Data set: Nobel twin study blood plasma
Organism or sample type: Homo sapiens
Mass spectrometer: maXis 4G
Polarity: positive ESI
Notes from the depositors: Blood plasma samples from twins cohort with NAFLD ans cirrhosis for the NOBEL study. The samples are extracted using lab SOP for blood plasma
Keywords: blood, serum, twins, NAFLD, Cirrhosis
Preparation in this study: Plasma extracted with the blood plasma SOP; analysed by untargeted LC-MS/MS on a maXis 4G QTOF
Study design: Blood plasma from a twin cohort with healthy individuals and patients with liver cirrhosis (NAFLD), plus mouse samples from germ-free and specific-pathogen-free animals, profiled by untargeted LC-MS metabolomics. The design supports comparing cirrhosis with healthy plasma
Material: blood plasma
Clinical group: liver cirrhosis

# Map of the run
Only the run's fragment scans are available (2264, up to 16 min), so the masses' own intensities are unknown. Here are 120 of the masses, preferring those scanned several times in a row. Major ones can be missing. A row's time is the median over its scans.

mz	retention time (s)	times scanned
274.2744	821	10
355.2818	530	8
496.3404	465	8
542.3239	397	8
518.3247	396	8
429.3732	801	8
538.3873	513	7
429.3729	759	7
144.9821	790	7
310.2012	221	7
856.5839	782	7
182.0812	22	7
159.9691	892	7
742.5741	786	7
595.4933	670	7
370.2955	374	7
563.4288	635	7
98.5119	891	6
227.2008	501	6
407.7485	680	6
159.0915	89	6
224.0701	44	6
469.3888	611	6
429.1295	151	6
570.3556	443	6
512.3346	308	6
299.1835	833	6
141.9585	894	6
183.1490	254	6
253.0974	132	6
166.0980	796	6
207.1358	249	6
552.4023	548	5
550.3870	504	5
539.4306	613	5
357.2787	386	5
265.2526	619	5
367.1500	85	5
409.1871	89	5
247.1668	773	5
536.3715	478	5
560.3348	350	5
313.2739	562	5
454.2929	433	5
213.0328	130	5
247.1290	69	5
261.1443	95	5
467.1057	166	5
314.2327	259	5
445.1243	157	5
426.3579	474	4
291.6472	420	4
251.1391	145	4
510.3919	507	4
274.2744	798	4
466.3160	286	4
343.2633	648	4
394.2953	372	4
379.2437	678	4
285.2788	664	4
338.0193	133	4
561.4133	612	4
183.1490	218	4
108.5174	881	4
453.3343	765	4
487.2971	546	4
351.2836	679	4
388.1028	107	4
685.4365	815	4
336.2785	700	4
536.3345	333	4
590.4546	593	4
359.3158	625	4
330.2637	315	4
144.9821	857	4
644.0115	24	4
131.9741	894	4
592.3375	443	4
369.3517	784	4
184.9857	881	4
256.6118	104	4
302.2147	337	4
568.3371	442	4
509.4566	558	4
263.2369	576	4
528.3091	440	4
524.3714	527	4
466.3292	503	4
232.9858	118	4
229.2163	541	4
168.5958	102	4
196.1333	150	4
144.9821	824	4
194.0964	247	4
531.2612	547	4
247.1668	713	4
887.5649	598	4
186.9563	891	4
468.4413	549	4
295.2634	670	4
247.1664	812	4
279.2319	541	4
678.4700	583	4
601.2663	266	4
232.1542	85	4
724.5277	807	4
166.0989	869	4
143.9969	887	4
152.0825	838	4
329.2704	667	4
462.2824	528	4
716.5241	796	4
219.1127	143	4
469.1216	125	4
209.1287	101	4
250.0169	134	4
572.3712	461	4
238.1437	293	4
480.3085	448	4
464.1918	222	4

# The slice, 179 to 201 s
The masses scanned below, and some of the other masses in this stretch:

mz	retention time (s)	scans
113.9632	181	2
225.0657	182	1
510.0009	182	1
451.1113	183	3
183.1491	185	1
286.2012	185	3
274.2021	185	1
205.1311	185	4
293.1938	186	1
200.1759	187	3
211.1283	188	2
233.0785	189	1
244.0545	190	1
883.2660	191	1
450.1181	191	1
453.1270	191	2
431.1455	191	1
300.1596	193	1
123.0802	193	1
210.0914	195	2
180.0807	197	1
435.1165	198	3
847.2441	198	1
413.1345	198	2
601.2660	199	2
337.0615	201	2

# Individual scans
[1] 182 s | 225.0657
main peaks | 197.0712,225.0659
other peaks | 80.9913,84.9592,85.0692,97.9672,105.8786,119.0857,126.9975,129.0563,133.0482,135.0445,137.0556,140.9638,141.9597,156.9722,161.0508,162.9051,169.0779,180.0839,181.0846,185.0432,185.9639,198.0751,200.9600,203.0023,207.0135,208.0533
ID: Ion formula probably C13H9N2O2+. Some main peaks are unassigned, so the spectrum may be mixed.

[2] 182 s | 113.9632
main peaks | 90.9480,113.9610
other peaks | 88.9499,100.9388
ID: Reads as inorganic or metal-containing ion. A better scan would help confirm this. Estimated probability 0.78.

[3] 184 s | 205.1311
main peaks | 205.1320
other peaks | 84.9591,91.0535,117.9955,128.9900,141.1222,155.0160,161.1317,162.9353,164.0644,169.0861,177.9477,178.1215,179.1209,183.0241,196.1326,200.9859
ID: Ion formula C10H18N2NaO+; adduct and structure open. A better scan would help confirm this.

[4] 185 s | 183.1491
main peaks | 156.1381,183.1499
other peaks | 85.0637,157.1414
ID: Ion C10H19N2O+, likely [M+H]+ of C10H18N2O; structure open. Estimated probability 0.99.
Assigned peaks:
183.1499 C10H19N2O+ precursor
156.1381 C9H18NO+ (loss of HCN)

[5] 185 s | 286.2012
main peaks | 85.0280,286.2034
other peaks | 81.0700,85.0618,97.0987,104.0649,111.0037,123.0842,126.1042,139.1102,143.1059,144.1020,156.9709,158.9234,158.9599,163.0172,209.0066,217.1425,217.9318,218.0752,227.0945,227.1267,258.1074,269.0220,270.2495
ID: acylcarnitine; CAR 8:1; C15H27NO4; [M+H]+.
Assigned peaks:
286.2034 C15H28NO4+ precursor
227.1267 C12H19O4+ (loss of C3H9N)
143.1059 C8H15O2+
85.0280 C4H5O2+

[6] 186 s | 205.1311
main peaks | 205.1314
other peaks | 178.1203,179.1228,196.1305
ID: Comes out with scan 4, and the two masses fit one molecule, C10H18N2O, as [M+H]+ there and [M+Na]+ here. So this ion is probably C10H18N2NaO+.
Assigned peaks:
205.1314 C10H18N2NaO+ precursor
178.1203 C9H17NNaO+ (loss of HCN)

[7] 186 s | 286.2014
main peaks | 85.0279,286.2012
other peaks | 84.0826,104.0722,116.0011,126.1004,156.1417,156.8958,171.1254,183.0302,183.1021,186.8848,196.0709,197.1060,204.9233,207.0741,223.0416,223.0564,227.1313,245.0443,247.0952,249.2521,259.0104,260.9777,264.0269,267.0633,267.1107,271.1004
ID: Ion formula probably C15H28NO4+.

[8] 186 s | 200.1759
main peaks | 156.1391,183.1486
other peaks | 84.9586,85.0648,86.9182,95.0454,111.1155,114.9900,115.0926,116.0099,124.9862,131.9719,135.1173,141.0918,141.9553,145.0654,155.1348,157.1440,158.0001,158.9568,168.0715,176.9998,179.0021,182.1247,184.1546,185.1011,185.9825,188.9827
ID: Comes out with scan 4, and together they fit one molecule, C10H18N2O, as [M+H]+ there and [M+NH4]+ here. So this ion is probably C10H22N3O+.
Assigned peaks:
183.1486 C10H19N2O+ (loss of NH3)
85.0648 C5H9O+

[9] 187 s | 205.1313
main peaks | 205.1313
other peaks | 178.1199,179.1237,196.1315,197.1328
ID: Appears at about the same time as scan 4, and the two masses fit one molecule, C10H18N2O, as [M+H]+ there and [M+Na]+ here. So this ion is probably C10H18N2NaO+.
Assigned peaks:
205.1313 C10H18N2NaO+ precursor
178.1199 C9H17NNaO+ (loss of HCN)

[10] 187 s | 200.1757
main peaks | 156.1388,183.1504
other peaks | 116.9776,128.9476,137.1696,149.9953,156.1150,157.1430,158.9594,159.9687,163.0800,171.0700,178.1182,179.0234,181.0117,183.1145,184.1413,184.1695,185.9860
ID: Elutes with scan 4, and the two masses fit one molecule, C10H18N2O, as [M+H]+ there and [M+NH4]+ here. So this ion is probably C10H22N3O+.

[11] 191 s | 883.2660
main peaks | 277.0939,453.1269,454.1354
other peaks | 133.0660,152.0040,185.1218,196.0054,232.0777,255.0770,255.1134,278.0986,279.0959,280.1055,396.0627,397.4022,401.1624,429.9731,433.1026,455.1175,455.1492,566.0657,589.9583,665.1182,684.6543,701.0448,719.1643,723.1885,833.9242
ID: [2M+Na]+ of C21H22N2O8; a weak lead is NC(=O)N1c2ccccc2CC(OC2OC(C(=O)O)C(O)C(O)C2O)c2ccccc21 or something close to it. This ion alone may not settle the call. Estimated probability 0.70.

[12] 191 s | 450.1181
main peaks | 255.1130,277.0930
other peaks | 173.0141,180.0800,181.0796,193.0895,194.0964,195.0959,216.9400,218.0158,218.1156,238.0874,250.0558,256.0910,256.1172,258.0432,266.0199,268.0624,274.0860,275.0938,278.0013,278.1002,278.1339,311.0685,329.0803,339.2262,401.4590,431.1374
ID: Candidate ion formulas, none certain: C16H24N3O10S+ 0.17. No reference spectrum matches.

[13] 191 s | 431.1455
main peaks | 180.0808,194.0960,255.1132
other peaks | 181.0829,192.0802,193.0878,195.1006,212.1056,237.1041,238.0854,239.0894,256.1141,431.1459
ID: Elutes with scan 11, and together they fit one molecule, C21H22N2O8, as [2M+Na]+ there and [M+H]+ here. [M+H]+ of C21H22N2O8; probably NC(=O)N1c2ccccc2CC(OC2OC(C(=O)O)C(O)C(O)C2O)c2ccccc21 or a near isomer. Estimated probability 0.74. Class: Benzazepines.
Assigned peaks:
431.1459 C21H23N2O8+ precursor
255.1132 C15H15N2O2+
238.0854 C15H12NO2+
194.0960 C14H12N+
192.0802 C14H10N+
180.0808 C13H10N+

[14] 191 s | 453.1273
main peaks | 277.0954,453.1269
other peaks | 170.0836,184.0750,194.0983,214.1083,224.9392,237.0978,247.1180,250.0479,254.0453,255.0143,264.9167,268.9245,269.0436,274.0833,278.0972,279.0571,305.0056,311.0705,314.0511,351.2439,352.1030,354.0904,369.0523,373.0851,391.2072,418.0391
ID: Elutes with scan 13, and the two masses fit one molecule, C21H22N2O8, as [M+H]+ there and [M+Na]+ here. [M+Na]+ of C21H22N2O8; probably NC(=O)N1c2ccccc2CC(OC2OC(C(=O)O)C(O)C(O)C2O)c2ccccc21 or a near isomer. Estimated probability 0.70. Class: Benzazepines. This ion alone may not settle the call.
Assigned peaks:
453.1269 C21H22N2NaO8+ precursor
277.0954 C15H14N2NaO2+

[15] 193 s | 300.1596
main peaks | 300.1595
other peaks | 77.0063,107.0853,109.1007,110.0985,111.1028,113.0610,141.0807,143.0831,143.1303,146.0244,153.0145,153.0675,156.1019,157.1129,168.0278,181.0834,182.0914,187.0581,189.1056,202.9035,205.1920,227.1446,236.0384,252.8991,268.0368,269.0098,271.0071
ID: Ion C18H22NO3+, likely [M+H]+ of C18H21NO3; structure open.

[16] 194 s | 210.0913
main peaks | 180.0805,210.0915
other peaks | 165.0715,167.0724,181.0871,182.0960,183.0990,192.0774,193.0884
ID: Ion C14H12NO+, likely [M+H]+ of C14H11NO; structure open. Estimated probability 0.90.
Chance of each structure for C14H11NO [M+H]+:
9,10-dihydroacridine-9-carbaldehyde, O=CC1c2ccccc2Nc2ccccc21 0.07
6,11-dihydrobenzo[b][1]benzazepin-5-one, O=C1Cc2ccccc2Nc2ccccc21 0.03
not listed 0.90
Assigned peaks:
210.0915 C14H12NO+ precursor
182.0960 C13H12N+ (loss of CO)
180.0805 C13H10N+ (loss of CH2O)
167.0724 C12H9N+•

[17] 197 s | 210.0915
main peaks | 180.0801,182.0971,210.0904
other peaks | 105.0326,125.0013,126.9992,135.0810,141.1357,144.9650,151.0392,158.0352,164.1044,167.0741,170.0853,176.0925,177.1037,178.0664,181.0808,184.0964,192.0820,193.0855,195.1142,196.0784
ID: Ion formula probably C14H12NO+.

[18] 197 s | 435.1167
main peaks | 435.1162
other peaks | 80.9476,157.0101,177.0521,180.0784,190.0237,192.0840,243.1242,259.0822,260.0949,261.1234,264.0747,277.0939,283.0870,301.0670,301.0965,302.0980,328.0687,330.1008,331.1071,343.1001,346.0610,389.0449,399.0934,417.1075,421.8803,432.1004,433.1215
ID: Ion C21H20N2NaO7+, likely [M+Na]+ of C21H20N2O7; structure open. Estimated probability 0.92. Class: Benzazepines. This ion alone may not settle the call.
Assigned peaks:
435.1162 C21H20N2NaO7+ precursor
331.1071 C20H15N2O3+
301.0965 C19H13N2O2+
301.0670 C14H14NaO6+
283.0870 C19H11N2O+
277.0939 C15H14N2NaO2+
260.0949 C17H12N2O+•
243.1242 C15H17NO2+•
180.0784 C11H11NNa+
177.0521 C8H10NaO3+
157.0101 C4H6NaO5+

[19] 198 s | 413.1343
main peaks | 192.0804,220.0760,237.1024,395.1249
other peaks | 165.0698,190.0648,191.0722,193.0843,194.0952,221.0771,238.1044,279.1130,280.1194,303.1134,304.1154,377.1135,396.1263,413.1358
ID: Comes out with scan 18, and the two masses fit one molecule, C21H20N2O7, as [M+Na]+ there and [M+H]+ here. [M+H]+ of C21H20N2O7; best candidate, uncertain: carbamazepine N-glucuronide, O=C(O)C1OC(NC(=O)N2c3ccccc3C=Cc3ccccc32)C(O)C(O)C1O. Estimated probability 0.54. Class: Benzazepines.
Chance of each structure for C21H20N2O7 [M+H]+:
carbamazepine N-glucuronide, O=C(O)C1OC(NC(=O)N2c3ccccc3C=Cc3ccccc32)C(O)C(O)C1O 0.54
O=C(O)C1OC(O)C(NC(=O)N2c3ccccc3C=Cc3ccccc32)C(O)C1O (in silico) 0.03
not listed 0.43
Assigned peaks:
413.1358 C21H21N2O7+ precursor
377.1135 C21H17N2O5+ (loss of 2 H2O)
303.1134 C19H15N2O2+
279.1130 C17H15N2O2+
237.1024 C15H13N2O+
220.0760 C15H10NO+
194.0952 C14H12N+
192.0804 C14H10N+
191.0722 C14H9N+•
190.0648 C14H8N+
165.0698 C13H9+

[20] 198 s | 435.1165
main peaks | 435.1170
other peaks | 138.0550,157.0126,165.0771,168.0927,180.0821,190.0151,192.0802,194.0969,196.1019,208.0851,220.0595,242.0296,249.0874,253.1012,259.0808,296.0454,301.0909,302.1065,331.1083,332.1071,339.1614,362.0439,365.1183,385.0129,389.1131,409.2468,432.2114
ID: Comes out with scan 19, and together they fit one molecule, C21H20N2O7, as [M+H]+ there and [M+Na]+ here. So this ion is probably C21H20N2NaO7+.
Assigned peaks:
435.1170 C21H20N2NaO7+ precursor
331.1083 C20H15N2O3+
301.0909 C14H16NNaO5+•
259.0808 C11H15O7+
253.1012 C20H13+
242.0296 C9H8NO7+
220.0595 C11H10NO4+
194.0969 C14H12N+
192.0802 C14H10N+
165.0771 C9H11NO2+•
157.0126 C6H5O5+
138.0550 C7H8NO2+

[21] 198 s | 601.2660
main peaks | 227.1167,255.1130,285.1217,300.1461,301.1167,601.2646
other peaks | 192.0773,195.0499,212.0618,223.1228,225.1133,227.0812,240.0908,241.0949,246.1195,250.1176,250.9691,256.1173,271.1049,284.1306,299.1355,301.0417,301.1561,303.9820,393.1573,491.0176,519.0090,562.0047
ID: Ion formula probably C33H37N4O7+. Estimated probability 0.88. Class: Tetrapyrroles and derivatives.
Assigned peaks:
601.2646 C33H37N4O7+ precursor
393.1573 C23H23NO5+•
301.1561 C20H19N3+•
301.1167 C16H17N2O4+
300.1461 C17H20N2O3+•
285.1217 C16H17N2O3+
284.1306 C20H16N2+•
271.1049 C12H17NO6+•
255.1130 C15H15N2O2+
250.1176 C12H16N3O3+
241.0949 C11H15NO5+•
227.1167 C14H15N2O+
227.0812 C13H11N2O2+
225.1133 C13H13N4+
223.1228 C15H15N2+
195.0499 C6H11O7+
192.0773 C9H10N3O2+

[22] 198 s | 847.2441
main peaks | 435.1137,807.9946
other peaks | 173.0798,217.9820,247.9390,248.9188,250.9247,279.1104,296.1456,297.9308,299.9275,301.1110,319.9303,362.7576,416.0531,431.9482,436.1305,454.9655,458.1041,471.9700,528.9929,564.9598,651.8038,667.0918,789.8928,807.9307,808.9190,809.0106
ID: Appears at about the same time as scan 19, and the two masses fit one molecule, C21H20N2O7, as [M+H]+ there and [2M+Na]+ here. So this ion is probably C42H40N4NaO14+.

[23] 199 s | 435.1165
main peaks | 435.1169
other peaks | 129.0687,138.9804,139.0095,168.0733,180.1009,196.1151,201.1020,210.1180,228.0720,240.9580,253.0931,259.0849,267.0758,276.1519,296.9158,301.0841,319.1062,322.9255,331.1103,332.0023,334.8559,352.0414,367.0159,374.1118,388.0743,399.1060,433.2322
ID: Appears at about the same time as scan 19, and the two masses fit one molecule, C21H20N2O7, as [M+H]+ there and [M+Na]+ here. That would make the ion C21H20N2NaO7+.

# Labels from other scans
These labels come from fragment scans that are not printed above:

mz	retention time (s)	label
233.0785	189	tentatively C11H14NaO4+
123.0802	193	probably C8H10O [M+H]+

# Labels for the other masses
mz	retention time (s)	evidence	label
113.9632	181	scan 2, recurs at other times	probably an inorganic or metal-containing ion (perhaps background, or a peak's tail)
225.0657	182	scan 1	tentatively C13H9N2O2+ (the spectrum may be mixed)
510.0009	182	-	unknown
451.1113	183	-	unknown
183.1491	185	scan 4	probably C10H18N2O [M+H]+
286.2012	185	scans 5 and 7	CAR 8:1, C15H27NO4 [M+H]+
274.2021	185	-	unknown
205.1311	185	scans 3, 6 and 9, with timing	probably [M+Na]+ of the molecule that gives 183.1491 (C10H18N2O)
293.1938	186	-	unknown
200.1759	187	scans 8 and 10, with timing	probably [M+NH4]+ of the molecule that gives 183.1491 (C10H18N2O)
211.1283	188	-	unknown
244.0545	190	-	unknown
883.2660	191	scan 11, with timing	probably [2M+Na]+ of the molecule that gives 431.1455 (C21H22N2O8)
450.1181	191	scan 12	unknown
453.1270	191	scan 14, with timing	probably [M+Na]+ of the molecule that gives 431.1455 (C21H22N2O8)
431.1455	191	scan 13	likely NC(=O)N1c2ccccc2CC(OC2OC(C(=O)O)C(O)C(O)C2O)c2ccccc21 or an isomer, C21H22N2O8 [M+H]+
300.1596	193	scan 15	probably C18H21NO3 [M+H]+
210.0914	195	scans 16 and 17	probably C14H11NO [M+H]+
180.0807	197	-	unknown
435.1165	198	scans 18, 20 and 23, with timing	probably [M+Na]+ of the molecule that gives 413.1345 (tentatively carbamazepine N-glucuronide)
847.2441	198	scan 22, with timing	probably [2M+Na]+ of the molecule that gives 413.1345 (tentatively carbamazepine N-glucuronide)
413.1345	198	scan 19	tentatively carbamazepine N-glucuronide, C21H20N2O7 [M+H]+
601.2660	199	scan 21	tentatively C33H37N4O7+
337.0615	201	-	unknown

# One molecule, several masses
- At 185 s, 3 masses probably come from one molecule, C10H18N2O: 183.1491 [M+H]+, 205.1311 [M+Na]+ and 200.1759 [M+NH4]+.
- At 191 s, 3 masses probably come from one molecule, likely NC(=O)N1c2ccccc2CC(OC2OC(C(=O)O)C(O)C(O)C2O)c2ccccc21 or an isomer (C21H22N2O8): 431.1455 [M+H]+, 453.1270 [M+Na]+ and 883.2660 [2M+Na]+.
- At 198 s, 3 masses probably come from one molecule, tentatively carbamazepine N-glucuronide (C21H20N2O7): 413.1345 [M+H]+, 435.1165 [M+Na]+ and 847.2441 [2M+Na]+.